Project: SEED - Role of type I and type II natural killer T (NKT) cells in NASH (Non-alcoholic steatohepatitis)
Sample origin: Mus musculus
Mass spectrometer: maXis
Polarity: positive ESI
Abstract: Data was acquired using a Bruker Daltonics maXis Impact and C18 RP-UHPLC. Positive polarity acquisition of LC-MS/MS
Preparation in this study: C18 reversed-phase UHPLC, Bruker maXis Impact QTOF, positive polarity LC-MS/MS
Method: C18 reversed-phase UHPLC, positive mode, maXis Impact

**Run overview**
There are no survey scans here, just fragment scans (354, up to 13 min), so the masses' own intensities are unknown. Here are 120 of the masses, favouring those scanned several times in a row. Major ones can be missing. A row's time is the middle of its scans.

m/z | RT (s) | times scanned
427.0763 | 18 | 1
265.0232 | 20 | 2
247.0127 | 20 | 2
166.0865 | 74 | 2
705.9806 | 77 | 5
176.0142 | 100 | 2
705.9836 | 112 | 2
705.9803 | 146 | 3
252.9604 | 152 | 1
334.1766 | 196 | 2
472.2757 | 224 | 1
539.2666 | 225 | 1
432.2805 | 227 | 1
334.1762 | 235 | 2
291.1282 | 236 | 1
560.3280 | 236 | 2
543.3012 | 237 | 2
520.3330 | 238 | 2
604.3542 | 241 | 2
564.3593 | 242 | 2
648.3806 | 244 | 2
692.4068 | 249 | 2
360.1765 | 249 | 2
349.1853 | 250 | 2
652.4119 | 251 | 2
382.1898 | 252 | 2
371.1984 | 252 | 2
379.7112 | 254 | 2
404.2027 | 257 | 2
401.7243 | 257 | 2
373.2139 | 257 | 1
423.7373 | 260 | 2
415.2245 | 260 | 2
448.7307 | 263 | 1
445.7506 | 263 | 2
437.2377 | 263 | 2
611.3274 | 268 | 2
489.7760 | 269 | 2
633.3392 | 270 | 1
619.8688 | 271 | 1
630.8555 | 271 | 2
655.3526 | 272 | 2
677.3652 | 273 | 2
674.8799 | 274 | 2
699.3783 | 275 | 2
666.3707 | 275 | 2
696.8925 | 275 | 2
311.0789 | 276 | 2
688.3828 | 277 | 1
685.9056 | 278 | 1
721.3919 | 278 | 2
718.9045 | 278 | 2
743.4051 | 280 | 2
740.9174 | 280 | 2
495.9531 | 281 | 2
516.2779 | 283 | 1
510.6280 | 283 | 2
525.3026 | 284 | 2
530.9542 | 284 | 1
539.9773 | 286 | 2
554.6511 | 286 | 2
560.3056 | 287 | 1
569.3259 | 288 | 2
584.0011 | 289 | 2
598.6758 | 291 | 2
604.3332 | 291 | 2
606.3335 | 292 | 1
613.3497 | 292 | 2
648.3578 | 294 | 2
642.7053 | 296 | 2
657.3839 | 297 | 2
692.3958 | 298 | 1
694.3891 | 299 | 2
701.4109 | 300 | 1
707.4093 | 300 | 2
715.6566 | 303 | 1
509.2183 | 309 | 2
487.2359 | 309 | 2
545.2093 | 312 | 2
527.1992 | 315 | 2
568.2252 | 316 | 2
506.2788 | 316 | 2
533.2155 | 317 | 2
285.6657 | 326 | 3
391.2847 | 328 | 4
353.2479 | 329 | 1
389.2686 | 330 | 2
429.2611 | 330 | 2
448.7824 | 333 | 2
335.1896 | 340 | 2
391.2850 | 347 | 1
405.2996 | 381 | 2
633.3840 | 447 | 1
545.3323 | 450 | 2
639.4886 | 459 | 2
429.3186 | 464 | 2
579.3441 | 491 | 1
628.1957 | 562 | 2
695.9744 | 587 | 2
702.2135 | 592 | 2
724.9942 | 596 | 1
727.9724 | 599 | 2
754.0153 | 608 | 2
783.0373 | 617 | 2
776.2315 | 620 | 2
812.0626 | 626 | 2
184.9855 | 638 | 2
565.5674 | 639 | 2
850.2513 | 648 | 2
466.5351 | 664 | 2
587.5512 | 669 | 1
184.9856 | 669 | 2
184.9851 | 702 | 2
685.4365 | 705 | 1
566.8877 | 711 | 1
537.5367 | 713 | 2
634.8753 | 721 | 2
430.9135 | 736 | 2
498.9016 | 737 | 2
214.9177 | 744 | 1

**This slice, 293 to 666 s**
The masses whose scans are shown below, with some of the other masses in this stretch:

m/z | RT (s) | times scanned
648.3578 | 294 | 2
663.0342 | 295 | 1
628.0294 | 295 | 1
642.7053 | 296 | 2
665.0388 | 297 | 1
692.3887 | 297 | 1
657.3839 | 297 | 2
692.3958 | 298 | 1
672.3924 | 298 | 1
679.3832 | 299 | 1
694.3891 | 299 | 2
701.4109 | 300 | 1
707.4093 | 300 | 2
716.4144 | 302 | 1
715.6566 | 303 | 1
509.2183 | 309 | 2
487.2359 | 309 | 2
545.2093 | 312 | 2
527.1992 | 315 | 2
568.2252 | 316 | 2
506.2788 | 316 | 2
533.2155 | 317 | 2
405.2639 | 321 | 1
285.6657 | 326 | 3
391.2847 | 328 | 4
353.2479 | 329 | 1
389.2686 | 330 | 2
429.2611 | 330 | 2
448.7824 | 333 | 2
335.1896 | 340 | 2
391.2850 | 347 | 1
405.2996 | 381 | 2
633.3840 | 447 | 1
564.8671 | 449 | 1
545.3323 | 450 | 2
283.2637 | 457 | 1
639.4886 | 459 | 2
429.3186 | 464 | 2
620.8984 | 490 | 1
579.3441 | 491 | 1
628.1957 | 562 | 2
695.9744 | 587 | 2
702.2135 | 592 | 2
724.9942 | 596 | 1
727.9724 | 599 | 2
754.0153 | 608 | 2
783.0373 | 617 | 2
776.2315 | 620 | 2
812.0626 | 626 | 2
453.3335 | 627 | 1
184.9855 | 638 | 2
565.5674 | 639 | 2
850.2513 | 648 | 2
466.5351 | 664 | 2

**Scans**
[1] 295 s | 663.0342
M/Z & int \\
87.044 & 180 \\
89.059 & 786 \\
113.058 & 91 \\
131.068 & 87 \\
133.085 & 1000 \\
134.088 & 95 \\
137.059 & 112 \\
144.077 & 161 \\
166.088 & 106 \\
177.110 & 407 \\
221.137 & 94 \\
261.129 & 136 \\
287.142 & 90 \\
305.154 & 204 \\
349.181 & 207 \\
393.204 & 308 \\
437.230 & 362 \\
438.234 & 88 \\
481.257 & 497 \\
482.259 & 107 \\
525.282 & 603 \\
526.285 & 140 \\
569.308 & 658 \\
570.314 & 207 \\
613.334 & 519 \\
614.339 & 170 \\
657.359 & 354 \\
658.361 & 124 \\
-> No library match. Formula: undetermined. Small ions: 144.077 C5H10N3O2+, 89.059 C4H9O2+, 87.044 C4H7O2+. Often a marker: 89.059 (polyethylene glycol unit); isomers are possible.

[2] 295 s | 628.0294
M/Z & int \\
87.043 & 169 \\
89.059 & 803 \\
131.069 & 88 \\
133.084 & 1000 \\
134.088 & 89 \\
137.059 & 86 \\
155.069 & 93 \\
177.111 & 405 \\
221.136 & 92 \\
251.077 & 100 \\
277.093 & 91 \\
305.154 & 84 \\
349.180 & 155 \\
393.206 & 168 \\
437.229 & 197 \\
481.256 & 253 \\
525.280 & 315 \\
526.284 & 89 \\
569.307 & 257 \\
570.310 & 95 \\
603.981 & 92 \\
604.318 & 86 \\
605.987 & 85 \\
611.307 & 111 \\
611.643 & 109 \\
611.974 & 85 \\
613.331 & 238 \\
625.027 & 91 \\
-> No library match. Formula: undetermined.

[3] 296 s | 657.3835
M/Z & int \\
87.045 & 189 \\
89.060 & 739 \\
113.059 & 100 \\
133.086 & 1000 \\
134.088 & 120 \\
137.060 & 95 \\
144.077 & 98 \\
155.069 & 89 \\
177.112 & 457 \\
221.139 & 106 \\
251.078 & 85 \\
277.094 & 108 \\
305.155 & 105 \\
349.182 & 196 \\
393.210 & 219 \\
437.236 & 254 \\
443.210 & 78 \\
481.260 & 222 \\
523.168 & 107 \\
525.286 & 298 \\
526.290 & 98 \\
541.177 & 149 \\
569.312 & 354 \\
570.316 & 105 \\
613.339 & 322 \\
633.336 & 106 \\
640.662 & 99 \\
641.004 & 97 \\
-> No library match. Formula: undetermined. Small ions: 144.077 C5H10N3O2+, 89.060 C4H9O2+, 87.045 C4H7O2+. Often a marker: 89.060 (polyethylene glycol unit); isomers are possible.

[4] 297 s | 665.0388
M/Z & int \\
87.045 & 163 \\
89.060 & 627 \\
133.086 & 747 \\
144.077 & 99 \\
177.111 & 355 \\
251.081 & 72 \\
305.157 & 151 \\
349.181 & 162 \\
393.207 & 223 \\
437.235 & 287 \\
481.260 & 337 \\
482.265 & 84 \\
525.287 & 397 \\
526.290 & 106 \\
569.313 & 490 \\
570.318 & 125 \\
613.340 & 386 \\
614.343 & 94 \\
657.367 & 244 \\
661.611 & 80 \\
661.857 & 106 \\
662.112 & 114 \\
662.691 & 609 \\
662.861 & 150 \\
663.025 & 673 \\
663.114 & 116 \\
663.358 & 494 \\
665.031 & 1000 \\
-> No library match. Formula: undetermined. Small ions: 144.077 C5H10N3O2+, 87.045 C4H7O2+.

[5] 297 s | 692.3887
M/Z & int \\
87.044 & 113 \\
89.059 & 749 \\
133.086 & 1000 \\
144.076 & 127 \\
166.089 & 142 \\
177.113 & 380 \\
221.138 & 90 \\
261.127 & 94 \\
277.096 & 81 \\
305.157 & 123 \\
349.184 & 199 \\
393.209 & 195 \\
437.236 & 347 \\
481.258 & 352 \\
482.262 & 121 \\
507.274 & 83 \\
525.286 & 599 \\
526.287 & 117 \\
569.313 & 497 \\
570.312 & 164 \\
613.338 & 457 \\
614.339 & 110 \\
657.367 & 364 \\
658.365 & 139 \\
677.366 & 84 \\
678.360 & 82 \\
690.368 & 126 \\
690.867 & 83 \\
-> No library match. Formula: undetermined. Small ions: 89.059 C4H9O2+, 87.044 C4H7O2+. Often a marker: 89.059 (polyethylene glycol unit); isomers are possible.

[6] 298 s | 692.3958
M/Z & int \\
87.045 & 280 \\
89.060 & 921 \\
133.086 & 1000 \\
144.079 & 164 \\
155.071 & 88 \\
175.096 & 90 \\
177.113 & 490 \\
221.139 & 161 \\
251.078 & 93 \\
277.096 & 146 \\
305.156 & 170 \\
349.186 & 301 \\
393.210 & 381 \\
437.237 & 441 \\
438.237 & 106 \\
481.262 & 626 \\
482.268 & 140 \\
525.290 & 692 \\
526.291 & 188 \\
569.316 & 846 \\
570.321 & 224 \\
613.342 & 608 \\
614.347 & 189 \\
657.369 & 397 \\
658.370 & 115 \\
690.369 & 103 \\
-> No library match. Formula: undetermined. Small ions: 89.060 C4H9O2+. Often a marker: 89.060 (polyethylene glycol unit); isomers are possible.

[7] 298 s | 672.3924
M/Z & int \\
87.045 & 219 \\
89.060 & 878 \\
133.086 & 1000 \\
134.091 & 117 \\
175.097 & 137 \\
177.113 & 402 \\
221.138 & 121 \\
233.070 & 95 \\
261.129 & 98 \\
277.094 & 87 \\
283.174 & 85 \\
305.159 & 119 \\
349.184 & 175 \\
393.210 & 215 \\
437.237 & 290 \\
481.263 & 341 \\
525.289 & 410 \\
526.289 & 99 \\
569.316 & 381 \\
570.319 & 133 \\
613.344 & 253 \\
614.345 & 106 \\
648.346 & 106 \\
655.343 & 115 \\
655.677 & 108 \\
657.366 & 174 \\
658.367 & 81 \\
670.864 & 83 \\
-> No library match. Formula: undetermined.

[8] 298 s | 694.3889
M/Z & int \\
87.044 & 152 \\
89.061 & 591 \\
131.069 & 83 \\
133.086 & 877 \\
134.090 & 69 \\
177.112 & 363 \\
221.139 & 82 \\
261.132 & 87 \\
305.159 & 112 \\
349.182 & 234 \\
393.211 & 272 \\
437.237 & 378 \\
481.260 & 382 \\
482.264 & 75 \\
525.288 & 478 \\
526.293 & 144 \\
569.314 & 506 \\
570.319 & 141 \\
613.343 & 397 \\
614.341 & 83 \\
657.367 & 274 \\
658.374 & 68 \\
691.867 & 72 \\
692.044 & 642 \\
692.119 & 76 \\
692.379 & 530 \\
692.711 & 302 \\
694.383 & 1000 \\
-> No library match. Formula: undetermined. Small ions: 87.044 C4H7O2+.

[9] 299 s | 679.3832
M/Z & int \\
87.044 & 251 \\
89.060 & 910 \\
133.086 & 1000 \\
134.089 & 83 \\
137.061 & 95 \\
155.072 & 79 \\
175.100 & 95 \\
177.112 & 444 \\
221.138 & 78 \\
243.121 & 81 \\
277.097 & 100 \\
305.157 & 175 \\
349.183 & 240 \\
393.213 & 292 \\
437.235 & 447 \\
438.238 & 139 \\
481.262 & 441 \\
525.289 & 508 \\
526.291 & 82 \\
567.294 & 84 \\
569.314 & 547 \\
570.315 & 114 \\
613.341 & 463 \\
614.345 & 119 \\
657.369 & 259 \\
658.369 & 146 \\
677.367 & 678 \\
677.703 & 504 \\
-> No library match. Formula: undetermined. Small ions: 89.060 C4H9O2+. Often a marker: 89.060 (polyethylene glycol unit); isomers are possible.

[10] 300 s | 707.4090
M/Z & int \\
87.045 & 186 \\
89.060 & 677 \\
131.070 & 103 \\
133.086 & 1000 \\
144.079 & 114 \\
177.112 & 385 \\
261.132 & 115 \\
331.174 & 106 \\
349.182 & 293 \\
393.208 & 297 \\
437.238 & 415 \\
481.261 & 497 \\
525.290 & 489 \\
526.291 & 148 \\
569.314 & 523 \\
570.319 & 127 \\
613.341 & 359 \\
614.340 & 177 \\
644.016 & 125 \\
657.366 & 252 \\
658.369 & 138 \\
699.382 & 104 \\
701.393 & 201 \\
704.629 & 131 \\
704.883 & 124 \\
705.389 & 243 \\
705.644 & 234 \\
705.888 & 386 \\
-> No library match. Formula: undetermined. Small ions: 89.060 C4H9O2+. Often a marker: 89.060 (polyethylene glycol unit); isomers are possible.

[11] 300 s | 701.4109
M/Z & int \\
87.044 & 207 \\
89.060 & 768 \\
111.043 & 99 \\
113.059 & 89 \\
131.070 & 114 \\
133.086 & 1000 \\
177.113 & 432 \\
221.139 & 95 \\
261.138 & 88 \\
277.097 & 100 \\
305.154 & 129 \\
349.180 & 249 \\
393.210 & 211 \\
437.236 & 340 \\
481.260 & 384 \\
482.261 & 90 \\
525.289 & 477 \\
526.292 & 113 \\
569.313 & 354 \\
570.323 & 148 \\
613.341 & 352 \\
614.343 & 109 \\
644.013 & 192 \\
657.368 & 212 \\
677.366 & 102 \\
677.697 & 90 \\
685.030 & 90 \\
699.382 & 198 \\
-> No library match. Formula: undetermined. Small ions: 131.070 C6H11O3+, 87.044 C4H7O2+.

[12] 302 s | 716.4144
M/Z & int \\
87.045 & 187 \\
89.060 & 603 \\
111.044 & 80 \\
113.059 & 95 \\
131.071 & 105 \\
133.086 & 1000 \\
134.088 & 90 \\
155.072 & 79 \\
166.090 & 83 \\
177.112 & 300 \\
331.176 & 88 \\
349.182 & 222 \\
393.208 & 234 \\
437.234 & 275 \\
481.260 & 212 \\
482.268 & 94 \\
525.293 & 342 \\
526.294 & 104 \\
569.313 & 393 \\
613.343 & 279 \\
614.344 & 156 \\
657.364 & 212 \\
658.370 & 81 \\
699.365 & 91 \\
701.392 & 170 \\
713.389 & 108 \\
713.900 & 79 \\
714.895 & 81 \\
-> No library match. Formula: undetermined. Small ions: 111.044 C6H7O2+, 89.060 C4H9O2+, 87.045 C4H7O2+. Often a marker: 89.060 (polyethylene glycol unit); isomers are possible.

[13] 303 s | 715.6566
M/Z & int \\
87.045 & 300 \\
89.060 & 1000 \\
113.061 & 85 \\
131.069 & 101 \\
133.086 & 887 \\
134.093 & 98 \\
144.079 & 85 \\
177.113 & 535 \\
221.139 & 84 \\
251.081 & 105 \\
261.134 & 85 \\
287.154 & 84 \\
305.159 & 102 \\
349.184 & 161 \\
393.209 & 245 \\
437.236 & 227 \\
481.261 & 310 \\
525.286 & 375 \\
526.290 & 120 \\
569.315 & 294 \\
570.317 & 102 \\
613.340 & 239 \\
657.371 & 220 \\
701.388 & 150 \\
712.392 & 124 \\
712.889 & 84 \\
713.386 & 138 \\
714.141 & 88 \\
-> Best ion formula, uncertain: C42H87N2O6+.

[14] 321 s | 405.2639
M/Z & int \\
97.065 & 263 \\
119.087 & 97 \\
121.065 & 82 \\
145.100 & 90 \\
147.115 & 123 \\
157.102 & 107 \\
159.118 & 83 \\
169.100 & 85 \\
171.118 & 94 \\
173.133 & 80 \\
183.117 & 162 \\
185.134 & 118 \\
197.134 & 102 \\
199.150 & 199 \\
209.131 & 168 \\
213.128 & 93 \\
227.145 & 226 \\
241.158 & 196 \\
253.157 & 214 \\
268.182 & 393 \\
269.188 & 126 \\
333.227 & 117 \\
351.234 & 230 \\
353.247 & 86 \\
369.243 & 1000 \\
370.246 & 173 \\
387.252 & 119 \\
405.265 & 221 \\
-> Ion C24H37O5+, likely [M+H]+ of C24H36O5; structure open. This scan alone may not settle the call.
Peaks: 97.065: C6H9O+ | 121.065: C8H9O+ | 145.100: C11H13+ | 157.102: C12H13+ | 159.118: C12H15+ | 171.118: C13H15+ | 173.133: C13H17+ | 183.117: C14H15+ | 197.134: C15H17+ | 213.128: C15H17O+ | 241.158: C17H21O+ | 268.182: C19H24O+• | 369.243: C24H33O3+ (2 H2O lost) | 405.265: precursor

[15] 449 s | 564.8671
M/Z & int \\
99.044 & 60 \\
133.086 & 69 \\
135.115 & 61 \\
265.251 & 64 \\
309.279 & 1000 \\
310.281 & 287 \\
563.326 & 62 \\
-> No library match. Formula: undetermined. Small ions: 99.044 C5H7O2+.

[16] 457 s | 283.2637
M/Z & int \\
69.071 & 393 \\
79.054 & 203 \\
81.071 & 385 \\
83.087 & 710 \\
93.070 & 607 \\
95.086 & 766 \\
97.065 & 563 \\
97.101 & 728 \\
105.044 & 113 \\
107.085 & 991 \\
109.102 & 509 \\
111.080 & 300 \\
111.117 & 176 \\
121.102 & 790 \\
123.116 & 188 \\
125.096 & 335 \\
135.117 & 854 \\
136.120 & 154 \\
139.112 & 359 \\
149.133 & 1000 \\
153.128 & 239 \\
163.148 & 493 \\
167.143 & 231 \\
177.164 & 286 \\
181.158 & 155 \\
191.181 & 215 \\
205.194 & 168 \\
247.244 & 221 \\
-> Ion C18H35O2+, likely [M+H]+ of C18H34O2; structure open. Class: Fatty Acyls.
Peaks: 79.054: C6H7+ | 83.087: C6H11+ | 93.070: C7H9+ | 95.086: C7H11+ | 97.065: C6H9O+ | 97.101: C7H13+ | 107.085: C8H11+ | 109.102: C8H13+ | 111.080: C7H11O+ | 111.117: C8H15+ | 121.102: C9H13+ | 123.116: C9H15+ | 125.096: C8H13O+ | 135.117: C10H15+ | 139.112: C9H15O+ | 149.133: C11H17+ | 153.128: C10H17O+ | 167.143: C11H19O+

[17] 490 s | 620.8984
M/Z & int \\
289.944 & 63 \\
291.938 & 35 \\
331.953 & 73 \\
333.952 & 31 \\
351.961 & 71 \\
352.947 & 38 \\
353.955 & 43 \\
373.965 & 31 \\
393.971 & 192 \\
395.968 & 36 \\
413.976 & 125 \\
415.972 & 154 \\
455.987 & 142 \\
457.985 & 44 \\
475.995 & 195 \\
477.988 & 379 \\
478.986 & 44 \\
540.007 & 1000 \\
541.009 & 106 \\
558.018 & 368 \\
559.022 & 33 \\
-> Likely inorganic or metal-containing ion.

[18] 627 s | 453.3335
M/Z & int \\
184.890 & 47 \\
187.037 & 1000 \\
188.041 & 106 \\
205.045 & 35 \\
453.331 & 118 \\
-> Best ion formula, uncertain: C28H46NaO3+.
Peaks: 187.037: C9H8NaO3+ | 453.331: precursor
Chance of each structure for C28H46O3 [M+Na]+: Cc1c(O)cc2c(c1C=O)OC(C)(CCCC(C)CCCC(C)CCCC(C)C)CC2, p=0.11 | Cc1cc(O)c(C=O)c2c1OC(C)(CCCC(C)CCCC(C)CCCC(C)C)CC2, p=0.10 | CC(=O)c1c(O)ccc2c1OC(C)(CCCC(C)CCCC(C)CCCC(C)C)CC2, p=0.06 | CC(=O)c1cc2c(cc1O)OC(C)(CCCC(C)CCCC(C)CCCC(C)C)CC2, p=0.04 | none of these, p=0.69

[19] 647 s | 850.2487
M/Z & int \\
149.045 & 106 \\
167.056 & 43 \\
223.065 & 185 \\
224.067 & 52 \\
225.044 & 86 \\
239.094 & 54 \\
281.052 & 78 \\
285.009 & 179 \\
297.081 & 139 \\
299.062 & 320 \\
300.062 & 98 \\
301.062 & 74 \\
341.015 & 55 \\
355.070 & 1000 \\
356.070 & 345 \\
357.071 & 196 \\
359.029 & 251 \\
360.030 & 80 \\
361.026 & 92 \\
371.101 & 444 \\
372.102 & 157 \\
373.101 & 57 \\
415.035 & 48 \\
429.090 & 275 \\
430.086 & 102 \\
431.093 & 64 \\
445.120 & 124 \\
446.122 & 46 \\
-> Likely siloxane background ion.

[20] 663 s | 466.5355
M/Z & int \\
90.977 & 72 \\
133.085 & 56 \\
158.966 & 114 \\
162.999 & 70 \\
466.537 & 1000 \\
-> Best ion formula, uncertain: C32H68N+. This scan alone may not settle the call.

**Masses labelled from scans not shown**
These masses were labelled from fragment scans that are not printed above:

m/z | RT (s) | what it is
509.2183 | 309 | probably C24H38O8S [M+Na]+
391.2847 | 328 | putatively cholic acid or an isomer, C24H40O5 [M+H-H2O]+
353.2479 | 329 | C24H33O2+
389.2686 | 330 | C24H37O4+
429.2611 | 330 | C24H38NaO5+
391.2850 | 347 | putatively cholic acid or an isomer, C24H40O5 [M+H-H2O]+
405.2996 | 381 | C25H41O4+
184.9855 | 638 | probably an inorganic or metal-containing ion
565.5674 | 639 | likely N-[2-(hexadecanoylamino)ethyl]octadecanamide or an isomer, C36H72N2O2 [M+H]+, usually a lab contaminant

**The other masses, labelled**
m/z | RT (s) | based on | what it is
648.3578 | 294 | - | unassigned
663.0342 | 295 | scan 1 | unassigned
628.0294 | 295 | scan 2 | unassigned
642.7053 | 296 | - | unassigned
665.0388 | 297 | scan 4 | unassigned
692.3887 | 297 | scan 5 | unassigned
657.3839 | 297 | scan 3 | unassigned
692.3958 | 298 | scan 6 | unassigned
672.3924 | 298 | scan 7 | unassigned
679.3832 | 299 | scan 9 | unassigned
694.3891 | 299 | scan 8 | unassigned
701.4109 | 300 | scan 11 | unassigned
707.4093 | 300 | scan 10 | unassigned
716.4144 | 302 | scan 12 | unassigned
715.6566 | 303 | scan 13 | tentatively C42H87N2O6+
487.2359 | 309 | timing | probably [M+H]+ of the molecule that gives 509.2183 (C24H38O8S)
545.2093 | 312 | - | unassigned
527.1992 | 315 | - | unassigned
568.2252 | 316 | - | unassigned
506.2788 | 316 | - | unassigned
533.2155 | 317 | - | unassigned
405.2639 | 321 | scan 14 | probably C24H36O5 [M+H]+
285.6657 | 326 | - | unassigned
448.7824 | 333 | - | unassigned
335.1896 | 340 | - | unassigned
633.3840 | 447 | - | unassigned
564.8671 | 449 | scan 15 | unassigned
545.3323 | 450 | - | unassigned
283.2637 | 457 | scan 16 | probably C18H34O2 [M+H]+
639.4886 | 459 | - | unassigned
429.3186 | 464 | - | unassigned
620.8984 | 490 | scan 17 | probably an inorganic or metal-containing ion
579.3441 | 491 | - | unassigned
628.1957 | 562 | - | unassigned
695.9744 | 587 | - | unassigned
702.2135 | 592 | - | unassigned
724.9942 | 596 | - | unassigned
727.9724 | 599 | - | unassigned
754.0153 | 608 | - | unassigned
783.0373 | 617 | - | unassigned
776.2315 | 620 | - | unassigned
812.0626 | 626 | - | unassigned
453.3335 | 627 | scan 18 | tentatively C28H46NaO3+
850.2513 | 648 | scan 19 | probably a siloxane background ion
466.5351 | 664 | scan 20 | tentatively C32H68N+

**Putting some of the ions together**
- At 309 s, 2 masses probably come from one molecule, C24H38O8S: 509.2183 [M+Na]+ and 487.2359 [M+H]+.